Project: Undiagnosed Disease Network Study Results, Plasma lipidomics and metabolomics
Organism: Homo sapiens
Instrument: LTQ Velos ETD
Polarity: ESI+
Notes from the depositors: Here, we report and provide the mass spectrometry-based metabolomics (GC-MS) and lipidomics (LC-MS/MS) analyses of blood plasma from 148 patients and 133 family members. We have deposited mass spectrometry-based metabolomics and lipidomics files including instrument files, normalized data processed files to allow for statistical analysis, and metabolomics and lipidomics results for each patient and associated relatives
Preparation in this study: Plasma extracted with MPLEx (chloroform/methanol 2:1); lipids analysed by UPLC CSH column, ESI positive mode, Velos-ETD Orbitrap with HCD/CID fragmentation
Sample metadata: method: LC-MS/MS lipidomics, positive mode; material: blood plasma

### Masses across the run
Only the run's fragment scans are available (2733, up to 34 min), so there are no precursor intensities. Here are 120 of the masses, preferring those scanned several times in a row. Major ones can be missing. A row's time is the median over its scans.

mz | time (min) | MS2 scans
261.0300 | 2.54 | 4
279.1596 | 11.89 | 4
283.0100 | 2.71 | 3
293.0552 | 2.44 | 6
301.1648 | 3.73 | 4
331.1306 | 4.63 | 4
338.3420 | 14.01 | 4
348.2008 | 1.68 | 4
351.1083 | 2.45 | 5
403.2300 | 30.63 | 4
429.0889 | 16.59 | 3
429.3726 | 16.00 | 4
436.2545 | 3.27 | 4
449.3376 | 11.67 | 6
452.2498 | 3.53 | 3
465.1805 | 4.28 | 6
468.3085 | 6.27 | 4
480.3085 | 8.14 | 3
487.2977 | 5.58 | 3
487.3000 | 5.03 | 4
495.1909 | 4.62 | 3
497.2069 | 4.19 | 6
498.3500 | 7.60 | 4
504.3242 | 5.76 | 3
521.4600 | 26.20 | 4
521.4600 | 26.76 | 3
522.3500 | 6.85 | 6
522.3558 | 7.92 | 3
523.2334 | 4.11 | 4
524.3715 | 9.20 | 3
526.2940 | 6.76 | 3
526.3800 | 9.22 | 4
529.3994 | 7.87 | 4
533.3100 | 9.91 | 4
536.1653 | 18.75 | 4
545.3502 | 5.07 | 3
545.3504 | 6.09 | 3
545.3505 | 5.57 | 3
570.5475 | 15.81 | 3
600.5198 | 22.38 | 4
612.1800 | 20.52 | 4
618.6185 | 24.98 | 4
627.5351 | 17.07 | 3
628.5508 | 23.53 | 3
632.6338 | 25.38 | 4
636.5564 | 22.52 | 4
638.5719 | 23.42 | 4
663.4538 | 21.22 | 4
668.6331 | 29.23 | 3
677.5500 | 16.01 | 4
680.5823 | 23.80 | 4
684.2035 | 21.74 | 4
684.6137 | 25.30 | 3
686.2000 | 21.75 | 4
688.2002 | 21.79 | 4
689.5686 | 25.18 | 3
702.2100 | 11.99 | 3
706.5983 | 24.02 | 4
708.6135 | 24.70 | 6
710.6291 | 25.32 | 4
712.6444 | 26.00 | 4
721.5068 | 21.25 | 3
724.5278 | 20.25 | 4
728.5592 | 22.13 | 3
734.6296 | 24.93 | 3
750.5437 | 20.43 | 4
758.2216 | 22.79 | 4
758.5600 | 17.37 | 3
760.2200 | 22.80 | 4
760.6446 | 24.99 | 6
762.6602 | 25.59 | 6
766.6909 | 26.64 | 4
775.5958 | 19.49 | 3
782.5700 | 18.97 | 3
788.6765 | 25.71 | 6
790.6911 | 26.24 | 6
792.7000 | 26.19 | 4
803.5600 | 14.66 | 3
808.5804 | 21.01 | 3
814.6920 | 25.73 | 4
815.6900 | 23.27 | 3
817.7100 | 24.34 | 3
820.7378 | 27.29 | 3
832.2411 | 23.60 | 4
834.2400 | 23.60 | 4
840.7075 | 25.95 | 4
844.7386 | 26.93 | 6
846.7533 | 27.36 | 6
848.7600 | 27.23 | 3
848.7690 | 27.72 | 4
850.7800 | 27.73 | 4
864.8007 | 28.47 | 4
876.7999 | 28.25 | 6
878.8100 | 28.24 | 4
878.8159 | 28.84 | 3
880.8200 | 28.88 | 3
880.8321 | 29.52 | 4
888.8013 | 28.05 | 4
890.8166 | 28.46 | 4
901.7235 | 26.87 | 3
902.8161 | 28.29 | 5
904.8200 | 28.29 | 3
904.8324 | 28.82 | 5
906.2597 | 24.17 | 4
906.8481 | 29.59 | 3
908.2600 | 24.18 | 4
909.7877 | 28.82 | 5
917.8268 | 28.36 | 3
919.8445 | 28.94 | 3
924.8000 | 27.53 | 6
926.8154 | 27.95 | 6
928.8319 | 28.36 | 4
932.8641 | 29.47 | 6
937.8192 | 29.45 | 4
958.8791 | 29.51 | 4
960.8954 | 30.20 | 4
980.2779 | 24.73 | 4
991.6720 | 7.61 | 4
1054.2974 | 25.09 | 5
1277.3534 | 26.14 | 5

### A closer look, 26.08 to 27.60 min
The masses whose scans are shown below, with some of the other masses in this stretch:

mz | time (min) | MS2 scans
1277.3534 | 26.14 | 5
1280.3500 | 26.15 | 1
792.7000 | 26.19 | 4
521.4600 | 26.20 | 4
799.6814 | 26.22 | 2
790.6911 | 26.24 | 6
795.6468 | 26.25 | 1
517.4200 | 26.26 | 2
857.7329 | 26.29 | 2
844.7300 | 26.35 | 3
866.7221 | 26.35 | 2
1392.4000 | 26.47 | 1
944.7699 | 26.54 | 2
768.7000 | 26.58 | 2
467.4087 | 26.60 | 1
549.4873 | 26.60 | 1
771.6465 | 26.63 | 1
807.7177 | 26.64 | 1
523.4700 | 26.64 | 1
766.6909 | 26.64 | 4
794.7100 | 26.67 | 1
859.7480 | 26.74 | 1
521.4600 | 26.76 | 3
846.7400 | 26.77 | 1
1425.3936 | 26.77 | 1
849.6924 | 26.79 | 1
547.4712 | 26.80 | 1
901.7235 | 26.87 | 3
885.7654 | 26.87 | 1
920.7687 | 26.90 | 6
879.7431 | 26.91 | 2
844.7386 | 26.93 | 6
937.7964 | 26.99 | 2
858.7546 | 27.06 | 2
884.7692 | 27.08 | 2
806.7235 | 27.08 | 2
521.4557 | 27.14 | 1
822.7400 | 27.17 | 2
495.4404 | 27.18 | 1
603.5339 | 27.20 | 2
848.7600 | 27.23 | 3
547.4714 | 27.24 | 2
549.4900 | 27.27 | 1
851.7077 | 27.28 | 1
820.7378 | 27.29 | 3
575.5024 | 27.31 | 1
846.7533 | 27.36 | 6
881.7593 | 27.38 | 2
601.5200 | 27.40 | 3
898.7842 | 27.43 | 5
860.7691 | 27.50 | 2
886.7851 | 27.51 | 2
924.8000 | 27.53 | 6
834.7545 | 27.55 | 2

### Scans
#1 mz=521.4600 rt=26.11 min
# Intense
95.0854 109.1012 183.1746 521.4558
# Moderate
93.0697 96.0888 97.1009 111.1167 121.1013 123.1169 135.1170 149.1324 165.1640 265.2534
Low-mass fragments fit 165.1640 C12H21+, 149.1324 C11H17+, 135.1170 C10H15+, 123.1169 C9H15+, 121.1013 C9H13+, 111.1167 C8H15+, 109.1012 C8H13+, 97.1009 C7H13+, 95.0854 C7H11+, 93.0697 C7H9+. Formula: undetermined. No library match.

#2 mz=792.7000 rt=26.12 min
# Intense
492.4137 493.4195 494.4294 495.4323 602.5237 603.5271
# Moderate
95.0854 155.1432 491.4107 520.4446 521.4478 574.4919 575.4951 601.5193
Low-mass fragments fit 155.1432 C10H19O+, 95.0854 C7H11+. Formula: undetermined. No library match.

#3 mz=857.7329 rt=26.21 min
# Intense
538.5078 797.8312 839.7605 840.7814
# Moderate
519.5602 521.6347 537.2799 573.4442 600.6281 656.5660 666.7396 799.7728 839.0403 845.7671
Tentative composition C53H97N2O6+. Another ion of the same compound would help confirm this.

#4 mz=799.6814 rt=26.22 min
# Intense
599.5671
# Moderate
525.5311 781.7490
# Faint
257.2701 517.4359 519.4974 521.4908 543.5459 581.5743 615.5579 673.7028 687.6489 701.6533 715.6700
Tentative composition C51H91O6+. Another ion of the same compound would help confirm this. Some main peaks are unassigned, so the spectrum may be mixed.

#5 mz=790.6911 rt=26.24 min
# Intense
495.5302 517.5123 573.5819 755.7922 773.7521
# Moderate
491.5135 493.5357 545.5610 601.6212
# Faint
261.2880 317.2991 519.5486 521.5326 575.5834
Tentative composition C49H92NO6+. This scan alone may not settle the call.

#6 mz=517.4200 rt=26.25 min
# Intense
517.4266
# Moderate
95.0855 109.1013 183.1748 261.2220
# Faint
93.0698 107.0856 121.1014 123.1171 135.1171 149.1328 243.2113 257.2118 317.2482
Low-mass fragments fit 149.1328 C11H17+, 135.1171 C10H15+, 123.1171 C9H15+, 121.1014 C9H13+, 109.1013 C8H13+, 107.0856 C8H11+, 95.0855 C7H11+, 93.0698 C7H9+. Tentative formulas, best first: C28H57N2O6+ 0.36. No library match.

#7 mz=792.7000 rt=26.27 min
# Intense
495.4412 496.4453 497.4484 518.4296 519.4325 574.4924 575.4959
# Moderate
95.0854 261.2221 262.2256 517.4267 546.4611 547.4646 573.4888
Low-mass fragments fit 95.0854 C7H11+. Formula: undetermined. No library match.

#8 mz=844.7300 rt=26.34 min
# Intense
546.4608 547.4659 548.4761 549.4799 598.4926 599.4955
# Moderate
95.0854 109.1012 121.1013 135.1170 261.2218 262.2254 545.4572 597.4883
Tentative composition C53H96NO6+. The selected precursor is its M+2 isotope peak.

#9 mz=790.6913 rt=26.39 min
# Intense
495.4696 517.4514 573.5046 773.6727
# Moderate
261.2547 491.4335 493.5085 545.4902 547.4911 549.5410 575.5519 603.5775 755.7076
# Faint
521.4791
Tentative composition C49H92NO6+.

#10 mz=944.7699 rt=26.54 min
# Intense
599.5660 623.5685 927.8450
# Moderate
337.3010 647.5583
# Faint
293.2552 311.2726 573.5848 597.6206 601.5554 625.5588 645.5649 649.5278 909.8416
Ion formula C61H102NO6+; adduct and structure open. This scan alone may not settle the call.

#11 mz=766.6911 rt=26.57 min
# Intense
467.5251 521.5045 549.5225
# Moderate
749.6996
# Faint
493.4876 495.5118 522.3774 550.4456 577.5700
Tentative composition C47H92NO6+.

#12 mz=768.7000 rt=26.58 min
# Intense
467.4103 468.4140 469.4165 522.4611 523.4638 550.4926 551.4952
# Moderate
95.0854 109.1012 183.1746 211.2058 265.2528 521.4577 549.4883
Tentative composition C47H92NO6+. The selected precursor is its M+2 isotope peak.

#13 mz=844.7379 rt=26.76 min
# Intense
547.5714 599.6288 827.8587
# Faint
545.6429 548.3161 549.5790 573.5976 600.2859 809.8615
Tentative composition C53H98NO6+. This scan alone may not settle the call.

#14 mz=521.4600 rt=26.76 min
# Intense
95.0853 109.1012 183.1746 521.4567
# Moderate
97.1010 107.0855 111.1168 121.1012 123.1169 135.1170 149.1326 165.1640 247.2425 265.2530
Low-mass fragments fit 165.1640 C12H21+, 149.1326 C11H17+, 135.1170 C10H15+, 123.1169 C9H15+, 121.1012 C9H13+, 111.1168 C8H15+, 109.1012 C8H13+, 107.0855 C8H11+, 97.1010 C7H13+, 95.0853 C7H11+. Formula: undetermined. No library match.

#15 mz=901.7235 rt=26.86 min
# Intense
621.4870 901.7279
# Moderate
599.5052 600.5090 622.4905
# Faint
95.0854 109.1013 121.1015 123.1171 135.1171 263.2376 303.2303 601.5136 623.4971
Tentative composition C57H98NaO6+.
Peak assignments:
- 95.0854 C7H11+
- 263.2376 C18H31O+
- 303.2303 C18H32NaO2+
- 599.5052 C39H67O4+
- 901.7279 C57H98NaO6+ (precursor)

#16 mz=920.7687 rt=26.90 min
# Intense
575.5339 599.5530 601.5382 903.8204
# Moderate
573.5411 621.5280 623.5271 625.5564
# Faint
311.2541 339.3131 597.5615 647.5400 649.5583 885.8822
Tentative composition C59H102NO6+.

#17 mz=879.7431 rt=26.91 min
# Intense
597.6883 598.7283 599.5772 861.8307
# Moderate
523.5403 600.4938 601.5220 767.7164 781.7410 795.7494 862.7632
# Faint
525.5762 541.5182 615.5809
Tentative composition C57H99O6+.

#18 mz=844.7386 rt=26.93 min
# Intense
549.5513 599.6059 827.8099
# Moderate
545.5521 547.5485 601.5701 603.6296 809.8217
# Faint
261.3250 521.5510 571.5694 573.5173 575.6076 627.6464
Tentative composition C53H98NO6+.

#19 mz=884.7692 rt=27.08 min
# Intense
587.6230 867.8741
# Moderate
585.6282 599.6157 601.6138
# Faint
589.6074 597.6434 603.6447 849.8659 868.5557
Tentative composition C56H102NO6+. Some main peaks are unassigned, so the spectrum may be mixed.

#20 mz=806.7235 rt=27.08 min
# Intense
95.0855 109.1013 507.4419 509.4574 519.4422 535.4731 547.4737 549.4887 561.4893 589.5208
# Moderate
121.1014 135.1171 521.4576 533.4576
Lipid: TG 47:2 (C50H92O6, [M+NH4]+).
Peak assignments:
- 95.0855 C7H11+
- 109.1013 C8H13+
- 121.1014 C9H13+
- 135.1171 C10H15+
- 507.4419 C32H59O4+
- 509.4574 C32H61O4+
- 519.4422 C33H59O4+
- 521.4576 C33H61O4+
- 533.4576 C34H61O4+
- 535.4731 C34H63O4+
- 547.4737 C35H63O4+
- 549.4887 C35H65O4+
- 561.4893 C36H65O4+
- 589.5208 C38H69O4+

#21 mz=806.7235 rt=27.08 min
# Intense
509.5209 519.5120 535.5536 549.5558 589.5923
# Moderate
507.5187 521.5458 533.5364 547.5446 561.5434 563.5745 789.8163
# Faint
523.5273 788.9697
Tentative composition C50H96NO6+.

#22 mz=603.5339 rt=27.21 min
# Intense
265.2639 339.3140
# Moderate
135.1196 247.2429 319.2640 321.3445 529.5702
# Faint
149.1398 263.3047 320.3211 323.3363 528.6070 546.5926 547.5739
Tentative composition C39H71O4+.

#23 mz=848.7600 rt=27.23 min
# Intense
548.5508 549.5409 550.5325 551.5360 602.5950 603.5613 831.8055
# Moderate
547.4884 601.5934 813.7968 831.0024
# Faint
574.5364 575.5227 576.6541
Ion formula C53H100NO6+; adduct and structure open. The selected precursor is its M+2 isotope peak.

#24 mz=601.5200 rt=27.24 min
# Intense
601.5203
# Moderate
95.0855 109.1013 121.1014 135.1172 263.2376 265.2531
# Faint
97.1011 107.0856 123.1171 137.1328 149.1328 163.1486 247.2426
Likely formula C39H70O5 ([M+H-H2O]+, ion C39H69O4+). Estimated probability 0.85.
Peak assignments:
- 95.0855 C7H11+
- 97.1011 C7H13+
- 107.0856 C8H11+
- 109.1013 C8H13+
- 121.1014 C9H13+
- 123.1171 C9H15+
- 135.1172 C10H15+
- 137.1328 C10H17+
- 149.1328 C11H17+
- 163.1486 C12H19+
- 247.2426 C18H31+
- 263.2376 C18H31O+
- 265.2531 C18H33O+
- 601.5203 C39H69O4+ (precursor)

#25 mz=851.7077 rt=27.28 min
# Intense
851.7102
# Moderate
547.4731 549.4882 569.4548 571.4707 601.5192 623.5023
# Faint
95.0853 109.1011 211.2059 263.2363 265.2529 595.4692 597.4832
Likely formula C53H96O6 ([M+Na]+, ion C53H96NaO6+). Estimated probability 0.89. Likely class: Glycerolipids.
Peak assignments:
- 95.0853 C7H11+
- 109.1011 C8H13+
- 211.2059 C14H27O+
- 263.2363 C18H31O+
- 265.2529 C18H33O+
- 547.4731 C35H63O4+
- 595.4692 C37H64NaO4+
- 597.4832 C37H66NaO4+
- 623.5023 C39H68NaO4+
- 851.7102 C53H96NaO6+ (precursor)

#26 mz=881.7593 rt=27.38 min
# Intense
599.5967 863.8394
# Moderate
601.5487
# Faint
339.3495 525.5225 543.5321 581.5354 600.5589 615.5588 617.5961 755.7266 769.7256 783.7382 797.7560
Tentative composition C57H101O6+.
Peak assignments:
- 525.5225 C34H69O3+
- 599.5967 C38H79O4+
- 783.7382 C56H95O+

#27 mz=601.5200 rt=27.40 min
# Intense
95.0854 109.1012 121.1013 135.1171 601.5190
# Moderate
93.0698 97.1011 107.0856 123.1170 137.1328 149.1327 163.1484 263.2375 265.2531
Likely formula C39H70O5 ([M+H-H2O]+, ion C39H69O4+). Estimated probability 0.85.
Peak assignments:
- 93.0698 C7H9+
- 95.0854 C7H11+
- 97.1011 C7H13+
- 107.0856 C8H11+
- 109.1012 C8H13+
- 121.1013 C9H13+
- 123.1170 C9H15+
- 135.1171 C10H15+
- 137.1328 C10H17+
- 149.1327 C11H17+
- 163.1484 C12H19+
- 263.2375 C18H31O+
- 265.2531 C18H33O+
- 601.5190 C39H69O4+ (precursor)

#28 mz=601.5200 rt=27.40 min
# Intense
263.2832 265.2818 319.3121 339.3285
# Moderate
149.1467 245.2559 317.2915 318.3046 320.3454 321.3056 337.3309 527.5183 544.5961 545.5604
Tentative composition C39H69O4+. This scan alone may not settle the call.

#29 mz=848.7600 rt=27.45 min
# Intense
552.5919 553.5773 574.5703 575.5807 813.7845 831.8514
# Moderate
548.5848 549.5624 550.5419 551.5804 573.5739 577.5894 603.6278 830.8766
Tentative composition C53H100NO6+. The selected precursor is its M+2 isotope peak.

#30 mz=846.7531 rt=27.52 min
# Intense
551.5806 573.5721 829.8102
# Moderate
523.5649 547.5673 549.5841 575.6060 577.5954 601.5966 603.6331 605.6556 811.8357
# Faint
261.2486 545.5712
Ion formula C53H100NO6+; adduct and structure open. This scan alone may not settle the call.

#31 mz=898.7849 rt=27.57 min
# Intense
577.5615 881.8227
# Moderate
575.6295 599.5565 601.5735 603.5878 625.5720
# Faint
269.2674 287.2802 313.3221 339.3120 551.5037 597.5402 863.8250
Tentative composition C57H104NO6+.

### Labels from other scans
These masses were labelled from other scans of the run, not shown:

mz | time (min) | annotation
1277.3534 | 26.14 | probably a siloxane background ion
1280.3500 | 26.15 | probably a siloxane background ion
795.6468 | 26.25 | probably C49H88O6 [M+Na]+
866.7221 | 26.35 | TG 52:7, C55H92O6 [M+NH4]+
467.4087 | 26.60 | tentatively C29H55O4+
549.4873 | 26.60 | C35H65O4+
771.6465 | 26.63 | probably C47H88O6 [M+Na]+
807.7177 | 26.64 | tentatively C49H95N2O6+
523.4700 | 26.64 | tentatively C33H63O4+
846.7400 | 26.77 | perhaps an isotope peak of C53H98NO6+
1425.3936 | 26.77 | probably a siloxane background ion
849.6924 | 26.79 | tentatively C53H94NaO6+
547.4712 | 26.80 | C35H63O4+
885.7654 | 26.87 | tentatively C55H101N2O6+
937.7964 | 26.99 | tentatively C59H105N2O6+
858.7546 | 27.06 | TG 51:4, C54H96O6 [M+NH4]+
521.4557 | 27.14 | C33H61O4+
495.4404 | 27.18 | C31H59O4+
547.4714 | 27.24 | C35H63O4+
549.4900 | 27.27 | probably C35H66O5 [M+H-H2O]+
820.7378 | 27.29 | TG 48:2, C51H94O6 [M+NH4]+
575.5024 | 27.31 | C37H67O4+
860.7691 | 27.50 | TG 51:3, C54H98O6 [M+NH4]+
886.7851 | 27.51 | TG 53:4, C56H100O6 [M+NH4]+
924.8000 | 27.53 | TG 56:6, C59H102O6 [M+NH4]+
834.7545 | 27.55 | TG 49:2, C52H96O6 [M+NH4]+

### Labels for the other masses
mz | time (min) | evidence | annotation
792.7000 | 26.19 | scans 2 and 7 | no label
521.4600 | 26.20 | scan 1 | no label
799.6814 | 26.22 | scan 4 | tentatively C51H91O6+ (the spectrum may be mixed)
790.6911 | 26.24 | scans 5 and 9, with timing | probably [M+NH4]+ of the molecule that gives 795.6468 (C49H88O6)
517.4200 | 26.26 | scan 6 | no label
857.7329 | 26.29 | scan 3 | tentatively C53H97N2O6+
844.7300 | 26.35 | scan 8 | perhaps an isotope peak of C53H96NO6+
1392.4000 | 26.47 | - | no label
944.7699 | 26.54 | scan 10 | probably C61H102NO6+
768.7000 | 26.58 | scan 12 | perhaps an isotope peak of C47H92NO6+
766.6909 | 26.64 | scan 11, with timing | probably [M+NH4]+ of the molecule that gives 771.6465 (C47H88O6)
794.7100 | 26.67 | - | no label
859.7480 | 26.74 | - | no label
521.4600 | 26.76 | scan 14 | no label
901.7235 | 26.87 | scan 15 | tentatively C57H98NaO6+
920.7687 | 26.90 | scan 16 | tentatively C59H102NO6+
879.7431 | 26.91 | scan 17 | tentatively C57H99O6+
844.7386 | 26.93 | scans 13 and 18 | tentatively C53H98NO6+
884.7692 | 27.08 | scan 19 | tentatively C56H102NO6+ (the spectrum may be mixed)
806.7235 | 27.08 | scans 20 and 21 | TG 47:2, C50H92O6 [M+NH4]+
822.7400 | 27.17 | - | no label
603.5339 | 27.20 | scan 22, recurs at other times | tentatively C39H71O4+ (perhaps background, or a peak's tail)
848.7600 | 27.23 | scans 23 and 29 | perhaps an isotope peak of C53H100NO6+
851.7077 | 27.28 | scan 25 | probably C53H96O6 [M+Na]+
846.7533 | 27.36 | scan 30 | probably C53H100NO6+
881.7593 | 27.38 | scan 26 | tentatively C57H101O6+
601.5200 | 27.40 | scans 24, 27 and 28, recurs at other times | probably C39H70O5 [M+H-H2O]+ (perhaps background, or a peak's tail)
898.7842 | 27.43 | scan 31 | tentatively C57H104NO6+

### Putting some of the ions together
- At 26.25 min, 2 masses probably come from one molecule, C49H88O6: 795.6468 [M+Na]+ and 790.6911 [M+NH4]+.
- At 26.63 min, 2 masses probably come from one molecule, C47H88O6: 771.6465 [M+Na]+ and 766.6909 [M+NH4]+.